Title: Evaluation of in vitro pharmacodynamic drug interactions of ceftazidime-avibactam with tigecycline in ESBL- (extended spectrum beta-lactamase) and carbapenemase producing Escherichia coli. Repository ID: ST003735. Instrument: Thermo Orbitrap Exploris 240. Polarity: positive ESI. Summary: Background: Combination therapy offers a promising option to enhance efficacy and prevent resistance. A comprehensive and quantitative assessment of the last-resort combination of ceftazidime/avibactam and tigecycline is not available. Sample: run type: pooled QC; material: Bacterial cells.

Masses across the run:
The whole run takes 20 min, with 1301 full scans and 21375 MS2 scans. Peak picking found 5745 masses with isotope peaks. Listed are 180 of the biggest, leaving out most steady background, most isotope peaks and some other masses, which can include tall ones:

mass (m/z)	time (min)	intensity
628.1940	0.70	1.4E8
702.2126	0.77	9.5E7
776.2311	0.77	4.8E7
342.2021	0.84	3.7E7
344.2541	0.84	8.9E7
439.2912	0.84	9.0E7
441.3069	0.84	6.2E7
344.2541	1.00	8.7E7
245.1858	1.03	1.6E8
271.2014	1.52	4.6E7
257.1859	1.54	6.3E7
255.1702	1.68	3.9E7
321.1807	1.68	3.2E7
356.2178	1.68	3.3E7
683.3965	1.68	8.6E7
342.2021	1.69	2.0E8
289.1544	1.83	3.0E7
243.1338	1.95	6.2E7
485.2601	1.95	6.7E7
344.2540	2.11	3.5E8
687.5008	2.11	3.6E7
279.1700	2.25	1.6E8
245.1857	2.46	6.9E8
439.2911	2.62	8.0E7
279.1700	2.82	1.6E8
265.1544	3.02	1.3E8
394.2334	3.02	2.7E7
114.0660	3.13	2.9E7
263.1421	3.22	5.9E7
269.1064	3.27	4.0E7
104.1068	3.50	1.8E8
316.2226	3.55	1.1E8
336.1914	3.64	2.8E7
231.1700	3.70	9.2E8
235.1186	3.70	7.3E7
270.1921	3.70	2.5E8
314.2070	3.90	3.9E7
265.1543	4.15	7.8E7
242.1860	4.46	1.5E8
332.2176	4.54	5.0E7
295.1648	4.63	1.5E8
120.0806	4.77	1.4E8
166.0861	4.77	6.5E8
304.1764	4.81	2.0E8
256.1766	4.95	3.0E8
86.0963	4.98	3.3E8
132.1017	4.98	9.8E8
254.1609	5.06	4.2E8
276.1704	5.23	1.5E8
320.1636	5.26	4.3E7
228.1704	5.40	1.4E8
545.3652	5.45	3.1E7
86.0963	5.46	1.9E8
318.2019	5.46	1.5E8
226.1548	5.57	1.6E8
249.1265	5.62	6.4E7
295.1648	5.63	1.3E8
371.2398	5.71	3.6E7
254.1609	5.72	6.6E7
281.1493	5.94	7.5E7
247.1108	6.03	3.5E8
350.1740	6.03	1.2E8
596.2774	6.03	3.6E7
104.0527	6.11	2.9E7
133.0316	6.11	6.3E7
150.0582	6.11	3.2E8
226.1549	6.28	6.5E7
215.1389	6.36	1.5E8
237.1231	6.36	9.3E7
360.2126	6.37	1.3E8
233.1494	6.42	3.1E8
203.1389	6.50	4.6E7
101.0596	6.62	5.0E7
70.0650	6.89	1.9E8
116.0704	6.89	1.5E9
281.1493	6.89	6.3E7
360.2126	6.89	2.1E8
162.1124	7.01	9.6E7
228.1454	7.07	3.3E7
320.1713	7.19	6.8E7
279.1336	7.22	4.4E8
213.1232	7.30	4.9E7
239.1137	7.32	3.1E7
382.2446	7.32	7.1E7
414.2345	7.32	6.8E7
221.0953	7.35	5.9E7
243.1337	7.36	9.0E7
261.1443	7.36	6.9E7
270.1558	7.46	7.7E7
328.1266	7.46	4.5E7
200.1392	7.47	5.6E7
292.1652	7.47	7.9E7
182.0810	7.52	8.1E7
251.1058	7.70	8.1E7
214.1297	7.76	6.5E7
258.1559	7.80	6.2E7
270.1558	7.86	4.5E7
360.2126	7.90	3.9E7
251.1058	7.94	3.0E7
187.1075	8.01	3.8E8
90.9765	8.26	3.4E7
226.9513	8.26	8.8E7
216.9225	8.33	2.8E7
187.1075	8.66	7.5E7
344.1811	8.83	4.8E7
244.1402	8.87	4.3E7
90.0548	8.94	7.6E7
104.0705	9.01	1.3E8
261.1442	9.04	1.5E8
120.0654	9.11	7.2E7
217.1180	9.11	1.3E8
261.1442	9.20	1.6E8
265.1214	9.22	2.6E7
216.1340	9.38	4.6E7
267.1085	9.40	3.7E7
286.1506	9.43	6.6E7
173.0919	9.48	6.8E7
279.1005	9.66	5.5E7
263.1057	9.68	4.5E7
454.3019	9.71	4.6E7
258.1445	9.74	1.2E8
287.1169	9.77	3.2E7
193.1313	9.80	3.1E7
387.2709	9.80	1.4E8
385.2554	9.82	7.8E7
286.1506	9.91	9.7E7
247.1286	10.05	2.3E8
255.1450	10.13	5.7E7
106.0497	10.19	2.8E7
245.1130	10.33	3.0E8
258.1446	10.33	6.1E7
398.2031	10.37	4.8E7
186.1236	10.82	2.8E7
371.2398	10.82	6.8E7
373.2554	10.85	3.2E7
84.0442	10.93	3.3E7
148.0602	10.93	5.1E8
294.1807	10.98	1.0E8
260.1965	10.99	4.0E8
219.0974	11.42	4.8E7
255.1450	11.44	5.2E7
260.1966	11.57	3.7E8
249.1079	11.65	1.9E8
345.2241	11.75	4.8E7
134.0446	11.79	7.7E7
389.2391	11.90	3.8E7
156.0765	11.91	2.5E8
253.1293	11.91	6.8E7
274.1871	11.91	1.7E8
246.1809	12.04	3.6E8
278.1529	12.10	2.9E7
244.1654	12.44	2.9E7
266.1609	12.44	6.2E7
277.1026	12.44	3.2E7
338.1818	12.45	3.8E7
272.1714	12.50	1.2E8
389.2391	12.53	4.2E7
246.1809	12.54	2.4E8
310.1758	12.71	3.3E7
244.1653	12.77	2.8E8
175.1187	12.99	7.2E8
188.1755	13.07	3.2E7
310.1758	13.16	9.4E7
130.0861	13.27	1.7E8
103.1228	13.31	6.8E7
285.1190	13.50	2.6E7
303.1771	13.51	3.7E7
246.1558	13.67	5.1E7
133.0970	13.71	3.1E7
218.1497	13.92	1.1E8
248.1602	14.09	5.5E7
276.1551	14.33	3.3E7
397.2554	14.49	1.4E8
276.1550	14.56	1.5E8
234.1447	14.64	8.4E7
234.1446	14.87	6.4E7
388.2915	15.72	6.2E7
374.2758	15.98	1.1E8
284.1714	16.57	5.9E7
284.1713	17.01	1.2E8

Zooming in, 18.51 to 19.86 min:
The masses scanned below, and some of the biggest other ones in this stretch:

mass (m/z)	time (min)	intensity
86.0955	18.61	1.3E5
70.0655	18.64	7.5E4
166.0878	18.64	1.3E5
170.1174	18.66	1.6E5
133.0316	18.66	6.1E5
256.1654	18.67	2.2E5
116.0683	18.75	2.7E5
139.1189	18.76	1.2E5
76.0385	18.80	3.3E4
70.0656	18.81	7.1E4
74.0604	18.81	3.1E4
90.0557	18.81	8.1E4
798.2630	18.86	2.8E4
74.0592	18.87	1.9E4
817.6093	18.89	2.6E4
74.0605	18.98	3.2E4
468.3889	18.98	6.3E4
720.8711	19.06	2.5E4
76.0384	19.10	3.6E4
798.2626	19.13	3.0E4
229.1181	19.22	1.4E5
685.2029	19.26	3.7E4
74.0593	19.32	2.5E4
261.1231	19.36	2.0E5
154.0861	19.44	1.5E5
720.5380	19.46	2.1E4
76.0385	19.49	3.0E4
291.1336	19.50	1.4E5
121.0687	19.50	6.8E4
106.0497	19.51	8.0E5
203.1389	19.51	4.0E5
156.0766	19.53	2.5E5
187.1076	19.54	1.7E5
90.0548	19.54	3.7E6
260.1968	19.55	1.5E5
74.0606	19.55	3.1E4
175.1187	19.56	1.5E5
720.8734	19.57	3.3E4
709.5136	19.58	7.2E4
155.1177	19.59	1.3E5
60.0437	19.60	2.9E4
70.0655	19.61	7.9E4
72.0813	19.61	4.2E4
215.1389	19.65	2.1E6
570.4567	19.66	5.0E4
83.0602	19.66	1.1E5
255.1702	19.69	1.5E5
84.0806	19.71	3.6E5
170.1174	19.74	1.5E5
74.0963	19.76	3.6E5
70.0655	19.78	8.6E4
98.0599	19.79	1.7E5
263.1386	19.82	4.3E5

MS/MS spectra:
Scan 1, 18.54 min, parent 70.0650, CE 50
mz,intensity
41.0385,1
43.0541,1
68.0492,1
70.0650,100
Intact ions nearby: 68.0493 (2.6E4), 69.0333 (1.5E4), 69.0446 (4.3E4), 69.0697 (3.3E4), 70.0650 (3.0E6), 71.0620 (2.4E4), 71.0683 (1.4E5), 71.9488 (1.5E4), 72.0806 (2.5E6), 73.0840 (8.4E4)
Composition C4H8N+; not identified further. Confidence 0.99.
Peak formulas, by exact mass: 41.0385 C3H5+ (CH3N lost) | 43.0541 C3H7+ (HCN lost) | 70.0650 C4H8N+ precursor

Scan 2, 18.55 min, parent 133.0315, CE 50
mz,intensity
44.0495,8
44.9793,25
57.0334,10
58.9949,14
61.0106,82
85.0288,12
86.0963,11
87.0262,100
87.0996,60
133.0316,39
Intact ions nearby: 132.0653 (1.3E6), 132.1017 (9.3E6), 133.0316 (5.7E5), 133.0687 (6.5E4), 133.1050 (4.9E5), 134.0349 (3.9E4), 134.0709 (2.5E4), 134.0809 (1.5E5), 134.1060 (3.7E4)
Precursor loses CH2O2 to 87.0262. Low-mass fragments fit 85.0288 C4H5O2+, 57.0334 C3H5O+. Formula: undetermined. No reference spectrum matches. The spectrum may be mixed.

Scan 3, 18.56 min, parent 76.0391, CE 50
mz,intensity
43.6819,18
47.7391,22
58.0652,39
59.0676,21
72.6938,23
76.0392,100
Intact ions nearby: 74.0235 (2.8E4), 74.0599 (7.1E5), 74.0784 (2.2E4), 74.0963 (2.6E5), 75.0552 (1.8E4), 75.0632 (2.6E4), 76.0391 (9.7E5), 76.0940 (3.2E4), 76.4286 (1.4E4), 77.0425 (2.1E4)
Ion formula probably C2H6NO2+.

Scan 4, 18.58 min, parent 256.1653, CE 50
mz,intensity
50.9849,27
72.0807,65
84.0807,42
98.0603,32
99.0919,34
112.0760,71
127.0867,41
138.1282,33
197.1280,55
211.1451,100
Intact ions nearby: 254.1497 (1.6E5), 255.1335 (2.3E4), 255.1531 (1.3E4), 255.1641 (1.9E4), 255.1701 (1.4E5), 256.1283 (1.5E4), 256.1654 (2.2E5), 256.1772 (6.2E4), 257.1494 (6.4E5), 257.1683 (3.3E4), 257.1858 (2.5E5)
Composition C12H22N3O3+; not identified further. Confidence 0.99. Class: Carboxylic acids and derivatives.
Peak formulas, by exact mass: 72.0807 C4H10N+ | 84.0807 C5H10N+ | 98.0603 C5H8NO+ | 99.0919 C5H11N2+ | 112.0760 C6H10NO+ | 127.0867 C6H11N2O+ | 138.1282 C9H16N+ | 197.1280 C10H17N2O2+ (C2H5NO lost)

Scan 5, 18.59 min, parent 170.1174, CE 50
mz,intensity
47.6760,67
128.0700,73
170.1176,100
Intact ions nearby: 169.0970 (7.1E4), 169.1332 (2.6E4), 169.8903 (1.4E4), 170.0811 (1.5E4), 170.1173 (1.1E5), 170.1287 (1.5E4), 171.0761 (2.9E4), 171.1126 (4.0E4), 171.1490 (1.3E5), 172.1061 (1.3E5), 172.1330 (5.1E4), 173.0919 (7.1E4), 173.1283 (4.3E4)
Composition C9H16NO2+; not identified further. A better scan would help confirm this. Confidence 0.98.
Peak formulas, by exact mass: 128.0700 C6H10NO2+ (C3H6 lost) | 170.1176 C9H16NO2+ precursor

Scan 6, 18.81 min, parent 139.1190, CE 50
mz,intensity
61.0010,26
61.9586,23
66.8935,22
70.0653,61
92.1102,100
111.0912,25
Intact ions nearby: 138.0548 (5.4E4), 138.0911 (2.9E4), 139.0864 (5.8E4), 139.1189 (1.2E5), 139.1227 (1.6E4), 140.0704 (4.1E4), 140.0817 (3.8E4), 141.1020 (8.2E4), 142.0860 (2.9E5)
The ion at 70.0653 would be the monomer if this is a proton-bound dimer. Formula: undetermined. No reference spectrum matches.

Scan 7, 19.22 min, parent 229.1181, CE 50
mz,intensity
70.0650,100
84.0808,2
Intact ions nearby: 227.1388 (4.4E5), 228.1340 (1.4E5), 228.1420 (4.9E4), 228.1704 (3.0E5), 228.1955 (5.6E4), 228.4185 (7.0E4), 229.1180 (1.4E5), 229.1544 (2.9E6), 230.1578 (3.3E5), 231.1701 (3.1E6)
Ion C10H17N2O4+, likely [M+H]+ of C10H16N2O4; structure open. Confidence 0.86. The spectrum may be mixed.
Peak formulas, by exact mass: 70.0650 C4H8N+

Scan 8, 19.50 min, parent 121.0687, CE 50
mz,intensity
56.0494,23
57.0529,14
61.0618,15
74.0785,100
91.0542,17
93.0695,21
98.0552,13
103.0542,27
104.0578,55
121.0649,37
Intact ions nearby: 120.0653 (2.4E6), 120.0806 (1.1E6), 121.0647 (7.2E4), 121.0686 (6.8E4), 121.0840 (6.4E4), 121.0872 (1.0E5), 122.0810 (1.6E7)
Composition C4H10NO3+; not identified further. What was isolated is the M+1 isotope of that ion. The spectrum may be mixed.

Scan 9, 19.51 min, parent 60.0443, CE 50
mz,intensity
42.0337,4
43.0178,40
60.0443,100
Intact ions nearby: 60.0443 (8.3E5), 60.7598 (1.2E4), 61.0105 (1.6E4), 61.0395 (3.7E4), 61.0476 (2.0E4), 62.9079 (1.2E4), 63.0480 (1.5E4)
Composition C2H6NO+; not identified further. Confidence 1.00. Class: Carboximidic acids and derivatives. May be an in-source fragment.
Peak formulas, by exact mass: 42.0337 C2H4N+ (H2O lost) | 43.0178 C2H3O+ (NH3 lost) | 60.0443 C2H6NO+ precursor

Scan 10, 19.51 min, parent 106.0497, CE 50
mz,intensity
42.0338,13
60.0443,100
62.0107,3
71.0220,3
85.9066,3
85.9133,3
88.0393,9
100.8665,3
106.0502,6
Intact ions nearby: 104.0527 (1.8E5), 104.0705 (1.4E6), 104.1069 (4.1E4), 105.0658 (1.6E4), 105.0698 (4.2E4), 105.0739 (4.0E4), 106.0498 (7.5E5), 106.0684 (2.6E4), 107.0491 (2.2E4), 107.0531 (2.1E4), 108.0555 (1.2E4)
[M+H]+ of C3H7NO3, probably SERINE, NC(CO)C(=O)O. Confidence 0.72. Class: Carboxylic acids and derivatives.
Peak formulas, by exact mass: 42.0338 C2H4N+ (CH2O2 + H2O lost) | 60.0443 C2H6NO+ (CH2O2 lost) | 88.0393 C3H6NO2+ (H2O lost) | 106.0502 C3H8NO3+ precursor
Chance of each structure for C3H7NO3 [M+H]+: 72% SERINE, NC(CO)C(=O)O | 28% none of these

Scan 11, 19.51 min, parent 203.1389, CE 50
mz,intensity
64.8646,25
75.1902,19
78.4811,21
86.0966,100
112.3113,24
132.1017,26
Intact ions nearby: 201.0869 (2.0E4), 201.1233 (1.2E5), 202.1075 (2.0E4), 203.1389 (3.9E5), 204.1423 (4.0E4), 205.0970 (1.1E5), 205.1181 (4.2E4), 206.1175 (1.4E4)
Ion C9H19N2O3+, likely [M+H]+ of C9H18N2O3; structure open. Confidence 0.98.
Peak formulas, by exact mass: 86.0966 C5H12N+ | 132.1017 C6H14NO2+ (C3H5NO lost)
Chance of each structure for C9H18N2O3 [M+H]+: 39% Ala-Leu, CC(C)CC(NC(=O)C(C)N)C(=O)O | 10% Ala-Ile, CCC(C)C(NC(=O)C(C)N)C(=O)O | 51% none of these

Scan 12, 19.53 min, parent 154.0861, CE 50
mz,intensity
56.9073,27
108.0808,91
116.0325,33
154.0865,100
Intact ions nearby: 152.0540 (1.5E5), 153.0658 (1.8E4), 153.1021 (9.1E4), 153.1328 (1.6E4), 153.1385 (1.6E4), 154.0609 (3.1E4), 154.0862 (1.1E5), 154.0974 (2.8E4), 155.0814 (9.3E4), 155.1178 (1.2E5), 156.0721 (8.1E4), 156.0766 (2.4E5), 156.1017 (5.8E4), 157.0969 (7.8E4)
Ion C8H12NO2+, likely [M+H]+ of C8H11NO2; structure open. Confidence 0.75.
Peak formulas, by exact mass: 108.0808 C7H10N+ (CH2O2 lost) | 154.0865 C8H12NO2+ precursor

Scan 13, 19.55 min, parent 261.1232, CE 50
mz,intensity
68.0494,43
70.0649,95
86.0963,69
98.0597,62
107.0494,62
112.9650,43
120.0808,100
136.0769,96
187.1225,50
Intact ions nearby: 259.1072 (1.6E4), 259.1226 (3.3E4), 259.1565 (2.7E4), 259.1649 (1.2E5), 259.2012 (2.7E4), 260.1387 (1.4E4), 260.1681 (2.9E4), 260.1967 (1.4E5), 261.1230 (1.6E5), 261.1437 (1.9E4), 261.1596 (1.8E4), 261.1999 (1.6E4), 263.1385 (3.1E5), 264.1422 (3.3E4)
Likely cyclo(tyrosyl-prolyl), O=C1NC(Cc2ccc(O)cc2)C(=O)N2CCCC12 or a close isomer (C14H16N2O3, [M+H]+). Confidence 0.89. Class: Carboxylic acids and derivatives.
Peak formulas, by exact mass: 68.0494 C4H6N+ | 70.0649 C4H8N+ | 86.0963 C5H12N+ | 98.0597 C5H8NO+ | 107.0494 C7H7O+ | 120.0808 C8H10N+ | 187.1225 C12H15N2+ (C2H2O3 lost)
Chance of each structure for C14H16N2O3 [M+H]+: 41% cyclo(tyrosyl-prolyl), O=C1NC(Cc2ccc(O)cc2)C(=O)N2CCCC12 | 59% none of these

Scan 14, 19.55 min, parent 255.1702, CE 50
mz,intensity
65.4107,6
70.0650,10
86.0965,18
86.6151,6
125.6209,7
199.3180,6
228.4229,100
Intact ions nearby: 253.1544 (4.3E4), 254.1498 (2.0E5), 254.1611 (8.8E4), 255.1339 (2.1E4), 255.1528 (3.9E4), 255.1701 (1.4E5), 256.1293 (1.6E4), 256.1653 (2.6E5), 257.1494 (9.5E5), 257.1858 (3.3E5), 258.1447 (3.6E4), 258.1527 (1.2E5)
Ion formula probably C13H23N2O3+. Some main peaks are unassigned, so the spectrum may be mixed.

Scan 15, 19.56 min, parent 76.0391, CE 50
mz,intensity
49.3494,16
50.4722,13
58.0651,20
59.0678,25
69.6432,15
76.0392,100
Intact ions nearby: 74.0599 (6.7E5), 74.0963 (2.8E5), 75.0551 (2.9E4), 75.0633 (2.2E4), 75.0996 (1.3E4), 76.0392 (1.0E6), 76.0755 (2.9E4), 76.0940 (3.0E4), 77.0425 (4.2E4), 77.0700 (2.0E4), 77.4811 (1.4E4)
Ion formula probably C2H6NO2+.

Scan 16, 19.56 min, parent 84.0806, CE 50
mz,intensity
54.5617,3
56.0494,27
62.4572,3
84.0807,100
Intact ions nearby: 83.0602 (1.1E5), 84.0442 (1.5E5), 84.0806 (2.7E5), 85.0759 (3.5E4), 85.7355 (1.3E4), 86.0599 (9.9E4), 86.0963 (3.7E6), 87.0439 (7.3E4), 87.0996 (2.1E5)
Composition C5H10N+; not identified further. A better scan would help confirm this. Confidence 0.98.
Peak formulas, by exact mass: 56.0494 C3H6N+ (C2H4 lost) | 84.0807 C5H10N+ precursor
Chance of each structure: 8% Pentanenitrile, CCCCC#N as [M+H]+ | 3% Prolinol, OCC1CCCN1 as [M+H-H2O]+ | 89% none of these

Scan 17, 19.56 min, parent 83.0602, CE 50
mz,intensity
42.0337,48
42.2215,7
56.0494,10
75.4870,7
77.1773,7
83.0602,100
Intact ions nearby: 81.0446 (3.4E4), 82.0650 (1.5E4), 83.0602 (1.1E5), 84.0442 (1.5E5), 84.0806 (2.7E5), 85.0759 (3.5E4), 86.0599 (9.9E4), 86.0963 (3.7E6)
Composition C4H7N2+; not identified further. Confidence 0.99.
Peak formulas, by exact mass: 42.0337 C2H4N+ (C2H3N lost) | 56.0494 C3H6N+ (HCN lost) | 83.0602 C4H7N2+ precursor

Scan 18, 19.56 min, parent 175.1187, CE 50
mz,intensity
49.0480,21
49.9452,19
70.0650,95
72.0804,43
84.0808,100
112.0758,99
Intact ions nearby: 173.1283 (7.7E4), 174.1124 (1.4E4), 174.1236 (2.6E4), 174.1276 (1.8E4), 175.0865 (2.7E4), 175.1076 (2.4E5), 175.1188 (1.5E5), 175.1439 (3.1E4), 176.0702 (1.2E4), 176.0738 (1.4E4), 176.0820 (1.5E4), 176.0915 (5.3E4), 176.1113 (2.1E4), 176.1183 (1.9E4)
[M+H]+ of C6H14N4O2, probably Arginine, NC(N)=NCCCC(N)C(=O)O. Confidence 0.73. Class: Carboxylic acids and derivatives. The spectrum may be mixed.
Peak formulas, by exact mass: 70.0650 C4H8N+ | 72.0804 C4H10N+ | 84.0808 C5H10N+ (CH5N3O2 lost)
Chance of each structure for C6H14N4O2 [M+H]+: 73% Arginine, NC(N)=NCCCC(N)C(=O)O | 27% none of these

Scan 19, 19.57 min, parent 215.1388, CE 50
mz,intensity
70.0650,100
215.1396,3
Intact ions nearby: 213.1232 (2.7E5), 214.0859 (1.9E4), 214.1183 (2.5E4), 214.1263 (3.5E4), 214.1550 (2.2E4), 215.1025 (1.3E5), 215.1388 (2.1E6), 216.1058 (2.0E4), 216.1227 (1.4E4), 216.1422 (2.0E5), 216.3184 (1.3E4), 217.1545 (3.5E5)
Likely H-Pro-Val-OH, CC(C)C(NC(=O)C1CCCN1)C(=O)O or a close isomer (C10H18N2O3, [M+H]+). Confidence 0.78. Class: Carboxylic acids and derivatives.
Peak formulas, by exact mass: 70.0650 C4H8N+ | 215.1396 C10H19N2O3+ precursor

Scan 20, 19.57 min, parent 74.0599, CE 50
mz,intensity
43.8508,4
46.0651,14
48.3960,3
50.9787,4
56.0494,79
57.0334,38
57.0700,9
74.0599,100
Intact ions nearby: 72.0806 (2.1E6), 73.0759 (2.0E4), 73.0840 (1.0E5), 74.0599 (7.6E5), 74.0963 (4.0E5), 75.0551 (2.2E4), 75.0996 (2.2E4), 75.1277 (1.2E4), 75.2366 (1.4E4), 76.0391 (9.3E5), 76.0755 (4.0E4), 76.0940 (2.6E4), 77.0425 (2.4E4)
Ion C3H8NO+, likely [M+H]+ of C3H7NO; structure open. Confidence 0.89.
Peak formulas, by exact mass: 46.0651 C2H8N+ (CO lost) | 56.0494 C3H6N+ (H2O lost) | 57.0334 C3H5O+ (NH3 lost) | 74.0599 C3H8NO+ precursor
Chance of each structure for C3H7NO [M+H]+: 39% Aminoacetone, CC(=O)CN | 9% Propanamide, CCC(N)=O | 3% 2-aminoprop-2-en-1-ol, C=C(N)CO | 49% none of these

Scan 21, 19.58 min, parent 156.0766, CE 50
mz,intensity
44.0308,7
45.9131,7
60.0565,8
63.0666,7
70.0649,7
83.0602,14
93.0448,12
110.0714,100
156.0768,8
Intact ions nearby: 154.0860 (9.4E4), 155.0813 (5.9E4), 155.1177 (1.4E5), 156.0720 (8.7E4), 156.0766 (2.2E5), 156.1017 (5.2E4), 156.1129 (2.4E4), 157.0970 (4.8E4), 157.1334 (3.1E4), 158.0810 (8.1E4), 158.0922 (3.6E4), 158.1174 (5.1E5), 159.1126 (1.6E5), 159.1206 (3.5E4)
[M+H]+ of C6H9N3O2, probably histidine, NC(Cc1c[nH]cn1)C(=O)O. Confidence 0.87. Class: Carboxylic acids and derivatives.
Peak formulas, by exact mass: 70.0649 C4H8N+ (C2H2N2O2 lost) | 83.0602 C4H7N2+ (C2H3NO2 lost) | 93.0448 C5H5N2+ (CH5NO2 lost) | 110.0714 C5H8N3+ histidine immonium | 156.0768 C6H10N3O2+ precursor
Chance of each structure for C6H9N3O2 [M+H]+: 87% histidine, NC(Cc1c[nH]cn1)C(=O)O | 13% none of these

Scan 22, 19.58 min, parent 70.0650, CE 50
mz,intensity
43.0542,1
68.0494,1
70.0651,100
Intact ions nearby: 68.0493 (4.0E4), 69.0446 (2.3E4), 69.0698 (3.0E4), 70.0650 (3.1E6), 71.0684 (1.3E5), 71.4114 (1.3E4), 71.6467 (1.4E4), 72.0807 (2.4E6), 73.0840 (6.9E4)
Composition C4H8N+; not identified further. May be an in-source fragment. Confidence 0.99.
Peak formulas, by exact mass: 43.0542 C3H7+ (HCN lost) | 70.0651 C4H8N+ precursor

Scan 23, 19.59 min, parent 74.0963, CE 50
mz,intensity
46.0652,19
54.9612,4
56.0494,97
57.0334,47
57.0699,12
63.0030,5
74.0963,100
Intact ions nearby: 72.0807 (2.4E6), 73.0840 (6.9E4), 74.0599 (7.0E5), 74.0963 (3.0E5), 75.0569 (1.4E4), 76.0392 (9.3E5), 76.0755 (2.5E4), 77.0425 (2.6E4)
Ion C4H12N+, likely [M+H]+ of C4H11N; structure open. The spectrum may be mixed.

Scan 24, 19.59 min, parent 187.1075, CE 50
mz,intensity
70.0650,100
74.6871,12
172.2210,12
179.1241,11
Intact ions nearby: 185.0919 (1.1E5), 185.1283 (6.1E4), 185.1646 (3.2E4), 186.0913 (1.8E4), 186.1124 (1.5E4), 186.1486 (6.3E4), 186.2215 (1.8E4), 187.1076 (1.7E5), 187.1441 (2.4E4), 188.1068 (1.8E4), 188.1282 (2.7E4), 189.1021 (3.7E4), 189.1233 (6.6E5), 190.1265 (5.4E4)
Ion C8H15N2O3+, likely [M+H]+ of C8H14N2O3; structure open. Confidence 0.84. Class: Carboxylic acids and derivatives.
Peak formulas, by exact mass: 70.0650 C4H8N+
Chance of each structure for C8H14N2O3 [M+H]+: 32% Alanyl-proline, CC(N)C(=O)N1CCCC1C(=O)O | 5% Methyl prolylglycinate, COC(=O)CNC(=O)C1CCCN1 | 63% none of these

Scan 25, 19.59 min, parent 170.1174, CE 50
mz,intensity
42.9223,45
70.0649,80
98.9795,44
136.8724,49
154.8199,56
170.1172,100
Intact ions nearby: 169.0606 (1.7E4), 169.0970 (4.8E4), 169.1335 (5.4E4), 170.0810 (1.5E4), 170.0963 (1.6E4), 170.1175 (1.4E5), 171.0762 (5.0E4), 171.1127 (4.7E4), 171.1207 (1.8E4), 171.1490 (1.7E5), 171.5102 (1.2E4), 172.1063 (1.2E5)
Ion C9H16NO2+, likely [M+H]+ of C9H15NO2; structure open.

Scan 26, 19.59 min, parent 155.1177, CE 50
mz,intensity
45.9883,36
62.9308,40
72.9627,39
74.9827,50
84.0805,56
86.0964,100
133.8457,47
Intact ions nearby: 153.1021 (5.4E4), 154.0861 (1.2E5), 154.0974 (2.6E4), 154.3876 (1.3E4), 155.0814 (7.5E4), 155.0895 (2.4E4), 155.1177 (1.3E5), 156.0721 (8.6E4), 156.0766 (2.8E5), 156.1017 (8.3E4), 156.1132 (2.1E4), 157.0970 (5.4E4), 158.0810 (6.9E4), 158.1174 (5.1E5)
Composition C8H15N2O+; not identified further. Some main peaks are unassigned, so the spectrum may be mixed.

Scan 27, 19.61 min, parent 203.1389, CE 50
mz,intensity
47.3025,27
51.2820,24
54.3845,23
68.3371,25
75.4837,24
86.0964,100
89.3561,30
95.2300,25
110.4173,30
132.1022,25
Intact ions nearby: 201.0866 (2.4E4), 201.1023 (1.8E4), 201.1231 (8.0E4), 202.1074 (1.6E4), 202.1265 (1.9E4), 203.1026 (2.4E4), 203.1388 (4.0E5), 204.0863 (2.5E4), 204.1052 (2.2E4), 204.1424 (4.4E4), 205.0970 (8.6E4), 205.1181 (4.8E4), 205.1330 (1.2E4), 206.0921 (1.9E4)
Ion C9H19N2O3+, likely [M+H]+ of C9H18N2O3; structure open. Some main peaks are unassigned, so the spectrum may be mixed.

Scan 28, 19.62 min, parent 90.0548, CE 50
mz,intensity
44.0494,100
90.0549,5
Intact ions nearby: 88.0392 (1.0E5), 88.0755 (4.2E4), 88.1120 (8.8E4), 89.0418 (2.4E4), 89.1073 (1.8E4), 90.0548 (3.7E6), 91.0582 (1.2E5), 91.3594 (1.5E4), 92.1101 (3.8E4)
Tentatively Alanine, CC(N)C(=O)O (C3H7NO2, [M+H]+). Confidence 0.51. Class: Carboxylic acids and derivatives.
Peak formulas, by exact mass: 44.0494 C2H6N+ (CH2O2 lost) | 90.0549 C3H8NO2+ precursor
Chance of each structure for C3H7NO2 [M+H]+: 51% Alanine, CC(N)C(=O)O | 13% Sarcosine, CNCC(=O)O | 36% none of these

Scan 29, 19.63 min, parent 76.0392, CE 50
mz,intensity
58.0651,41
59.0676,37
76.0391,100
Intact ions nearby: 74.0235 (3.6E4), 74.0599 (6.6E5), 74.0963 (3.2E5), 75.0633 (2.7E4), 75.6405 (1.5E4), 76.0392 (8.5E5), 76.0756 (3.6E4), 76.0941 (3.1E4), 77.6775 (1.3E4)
Ion formula probably C2H6NO2+.

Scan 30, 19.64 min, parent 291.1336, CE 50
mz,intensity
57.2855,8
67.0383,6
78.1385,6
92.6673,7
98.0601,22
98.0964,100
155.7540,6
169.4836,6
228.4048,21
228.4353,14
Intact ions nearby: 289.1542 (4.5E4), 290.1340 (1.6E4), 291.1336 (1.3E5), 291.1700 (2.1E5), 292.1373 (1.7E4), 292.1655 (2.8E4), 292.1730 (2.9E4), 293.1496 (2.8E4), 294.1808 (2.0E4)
Ion C15H19N2O4+, likely [M+H]+ of C15H18N2O4; structure open. Confidence 0.87. The spectrum may be mixed.
Peak formulas, by exact mass: 98.0601 C5H8NO+ | 98.0964 C6H12N+

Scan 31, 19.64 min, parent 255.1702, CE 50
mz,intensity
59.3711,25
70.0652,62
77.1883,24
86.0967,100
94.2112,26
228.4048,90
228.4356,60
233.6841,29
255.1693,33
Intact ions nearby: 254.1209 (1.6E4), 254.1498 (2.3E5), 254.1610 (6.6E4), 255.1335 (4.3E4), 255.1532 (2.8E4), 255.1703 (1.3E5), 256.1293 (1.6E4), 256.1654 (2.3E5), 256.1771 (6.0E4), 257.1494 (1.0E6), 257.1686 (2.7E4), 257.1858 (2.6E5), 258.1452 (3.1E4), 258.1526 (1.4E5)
Ion formula probably C13H23N2O3+. Some main peaks are unassigned, so the spectrum may be mixed.

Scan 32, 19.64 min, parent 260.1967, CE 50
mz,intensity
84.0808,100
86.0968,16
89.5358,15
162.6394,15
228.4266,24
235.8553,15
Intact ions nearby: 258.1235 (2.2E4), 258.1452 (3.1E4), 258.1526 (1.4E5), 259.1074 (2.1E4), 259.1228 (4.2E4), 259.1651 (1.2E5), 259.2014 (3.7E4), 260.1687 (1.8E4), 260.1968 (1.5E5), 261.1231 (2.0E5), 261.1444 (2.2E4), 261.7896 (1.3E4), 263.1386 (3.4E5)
Ion formula probably C12H26N3O3+. Confidence 0.87.
Peak formulas, by exact mass: 84.0808 C5H10N+ | 86.0968 C5H12N+
Chance of each structure for C12H25N3O3 [M+H]+: 10% H-Lys-Leu-OH, CC(C)CC(NC(=O)C(N)CCCCN)C(=O)O | 3% leucyllysine, CC(C)CC(N)C(=O)NC(CCCCN)C(=O)O | 87% none of these

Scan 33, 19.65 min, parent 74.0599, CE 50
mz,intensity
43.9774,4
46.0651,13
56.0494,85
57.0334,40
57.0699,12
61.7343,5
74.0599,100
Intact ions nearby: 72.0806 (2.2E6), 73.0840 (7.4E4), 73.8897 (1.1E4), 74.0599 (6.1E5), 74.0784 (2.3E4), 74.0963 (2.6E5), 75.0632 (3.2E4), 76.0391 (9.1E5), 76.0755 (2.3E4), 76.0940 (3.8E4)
Ion C3H8NO+, likely [M+H]+ of C3H7NO; structure open. Confidence 0.89.
Peak formulas, by exact mass: 46.0651 C2H8N+ (CO lost) | 56.0494 C3H6N+ (H2O lost) | 57.0334 C3H5O+ (NH3 lost) | 74.0599 C3H8NO+ precursor
Chance of each structure for C3H7NO [M+H]+: 39% Aminoacetone, CC(=O)CN | 9% Propanamide, CCC(N)=O | 3% 2-aminoprop-2-en-1-ol, C=C(N)CO | 49% none of these

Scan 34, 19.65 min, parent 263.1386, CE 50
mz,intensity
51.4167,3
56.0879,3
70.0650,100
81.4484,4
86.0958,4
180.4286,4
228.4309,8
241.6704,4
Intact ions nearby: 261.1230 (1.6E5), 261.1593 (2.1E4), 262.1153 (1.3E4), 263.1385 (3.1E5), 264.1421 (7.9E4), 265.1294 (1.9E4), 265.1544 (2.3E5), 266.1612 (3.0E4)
Ion formula probably C14H19N2O3+. Confidence 0.52.
Peak formulas, by exact mass: 70.0650 C4H8N+

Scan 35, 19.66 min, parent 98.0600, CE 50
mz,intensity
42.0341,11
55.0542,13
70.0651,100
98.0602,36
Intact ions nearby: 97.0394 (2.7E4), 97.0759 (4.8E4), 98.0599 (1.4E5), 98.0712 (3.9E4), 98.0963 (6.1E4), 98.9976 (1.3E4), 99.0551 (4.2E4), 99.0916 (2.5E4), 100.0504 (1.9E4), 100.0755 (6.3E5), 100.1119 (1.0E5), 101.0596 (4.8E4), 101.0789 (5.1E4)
Composition C5H8NO+; not identified further. Confidence 1.00.
Peak formulas, by exact mass: 42.0341 C2H4N+ (C3H4O lost) | 55.0542 C4H7+ (HNCO lost) | 70.0651 C4H8N+ (CO lost) | 98.0602 C5H8NO+ precursor
Chance of each structure for C5H9NO2 [M+H-H2O]+: 24% Proline, O=C(O)C1CCCN1 | 76% none of these

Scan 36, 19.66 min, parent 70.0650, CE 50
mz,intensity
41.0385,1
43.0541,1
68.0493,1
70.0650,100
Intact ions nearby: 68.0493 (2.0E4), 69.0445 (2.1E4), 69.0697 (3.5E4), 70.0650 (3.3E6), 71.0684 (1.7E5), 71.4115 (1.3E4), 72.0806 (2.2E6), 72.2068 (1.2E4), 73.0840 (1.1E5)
Composition C4H8N+; not identified further. Confidence 0.99.
Peak formulas, by exact mass: 41.0385 C3H5+ (CH3N lost) | 43.0541 C3H7+ (HCN lost) | 70.0650 C4H8N+ precursor

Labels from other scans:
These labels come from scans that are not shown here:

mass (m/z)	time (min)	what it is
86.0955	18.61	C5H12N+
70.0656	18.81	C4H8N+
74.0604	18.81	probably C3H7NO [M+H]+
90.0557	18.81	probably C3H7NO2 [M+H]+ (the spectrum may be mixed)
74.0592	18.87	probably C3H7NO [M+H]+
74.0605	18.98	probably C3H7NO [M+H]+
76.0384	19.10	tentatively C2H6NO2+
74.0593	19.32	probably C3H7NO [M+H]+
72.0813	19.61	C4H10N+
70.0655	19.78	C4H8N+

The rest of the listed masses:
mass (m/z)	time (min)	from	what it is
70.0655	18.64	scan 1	C4H8N+
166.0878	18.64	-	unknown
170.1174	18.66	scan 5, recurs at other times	probably C9H16NO2+ (perhaps background, or a peak's tail)
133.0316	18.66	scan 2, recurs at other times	unknown (perhaps background, or a peak's tail)
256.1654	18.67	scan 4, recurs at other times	C12H22N3O3+ (perhaps background, or a peak's tail)
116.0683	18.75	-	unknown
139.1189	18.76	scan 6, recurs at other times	unknown (perhaps background, or a peak's tail)
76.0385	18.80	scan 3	tentatively C2H6NO2+
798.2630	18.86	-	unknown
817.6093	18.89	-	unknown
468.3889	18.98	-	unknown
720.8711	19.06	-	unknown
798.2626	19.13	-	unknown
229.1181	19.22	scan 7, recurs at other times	probably C10H16N2O4 [M+H]+ (the spectrum may be mixed) (perhaps background, or a peak's tail)
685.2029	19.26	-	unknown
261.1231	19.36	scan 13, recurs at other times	likely cyclo(tyrosyl-prolyl) or an isomer, C14H16N2O3 [M+H]+ (perhaps background, or a peak's tail)
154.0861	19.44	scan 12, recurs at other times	probably C8H11NO2 [M+H]+ (perhaps background, or a peak's tail)
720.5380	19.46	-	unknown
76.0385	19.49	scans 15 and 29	tentatively C2H6NO2+
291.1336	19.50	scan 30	probably C15H18N2O4 [M+H]+ (the spectrum may be mixed)
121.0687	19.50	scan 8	perhaps an isotope peak of C4H10NO3+
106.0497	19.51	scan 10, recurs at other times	likely SERINE, C3H7NO3 [M+H]+ (perhaps background, or a peak's tail)
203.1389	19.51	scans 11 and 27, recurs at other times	probably C9H18N2O3 [M+H]+ (perhaps background, or a peak's tail)
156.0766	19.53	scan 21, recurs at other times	likely histidine, C6H9N3O2 [M+H]+ (perhaps background, or a peak's tail)
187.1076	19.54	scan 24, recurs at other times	probably C8H14N2O3 [M+H]+ (perhaps background, or a peak's tail)
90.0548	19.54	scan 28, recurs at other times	tentatively Alanine, C3H7NO2 [M+H]+ (perhaps background, or a peak's tail)
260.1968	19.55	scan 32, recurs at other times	tentatively C12H26N3O3+ (perhaps background, or a peak's tail)
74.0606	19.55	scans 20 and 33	probably C3H7NO [M+H]+
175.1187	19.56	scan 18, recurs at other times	likely Arginine, C6H14N4O2 [M+H]+ (the spectrum may be mixed) (perhaps background, or a peak's tail)
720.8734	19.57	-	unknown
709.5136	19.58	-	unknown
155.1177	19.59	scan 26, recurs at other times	probably C8H15N2O+ (the spectrum may be mixed) (perhaps background, or a peak's tail)
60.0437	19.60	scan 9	C2H6NO+
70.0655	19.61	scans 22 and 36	C4H8N+
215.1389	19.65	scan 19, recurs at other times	likely H-Pro-Val-OH or an isomer, C10H18N2O3 [M+H]+ (perhaps background, or a peak's tail)
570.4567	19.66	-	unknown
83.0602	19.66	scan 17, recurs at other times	C4H7N2+ (perhaps background, or a peak's tail)
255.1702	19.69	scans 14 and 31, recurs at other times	tentatively C13H23N2O3+ (the spectrum may be mixed) (perhaps background, or a peak's tail)
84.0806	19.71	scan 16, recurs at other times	probably C5H10N+ (perhaps background, or a peak's tail)
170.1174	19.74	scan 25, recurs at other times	probably C9H15NO2 [M+H]+ (perhaps background, or a peak's tail)
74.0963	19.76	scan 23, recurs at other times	probably C4H11N [M+H]+ (the spectrum may be mixed) (perhaps background, or a peak's tail)
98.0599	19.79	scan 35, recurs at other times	C5H8NO+ (perhaps background, or a peak's tail)
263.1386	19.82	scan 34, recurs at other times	tentatively C14H19N2O3+ (perhaps background, or a peak's tail)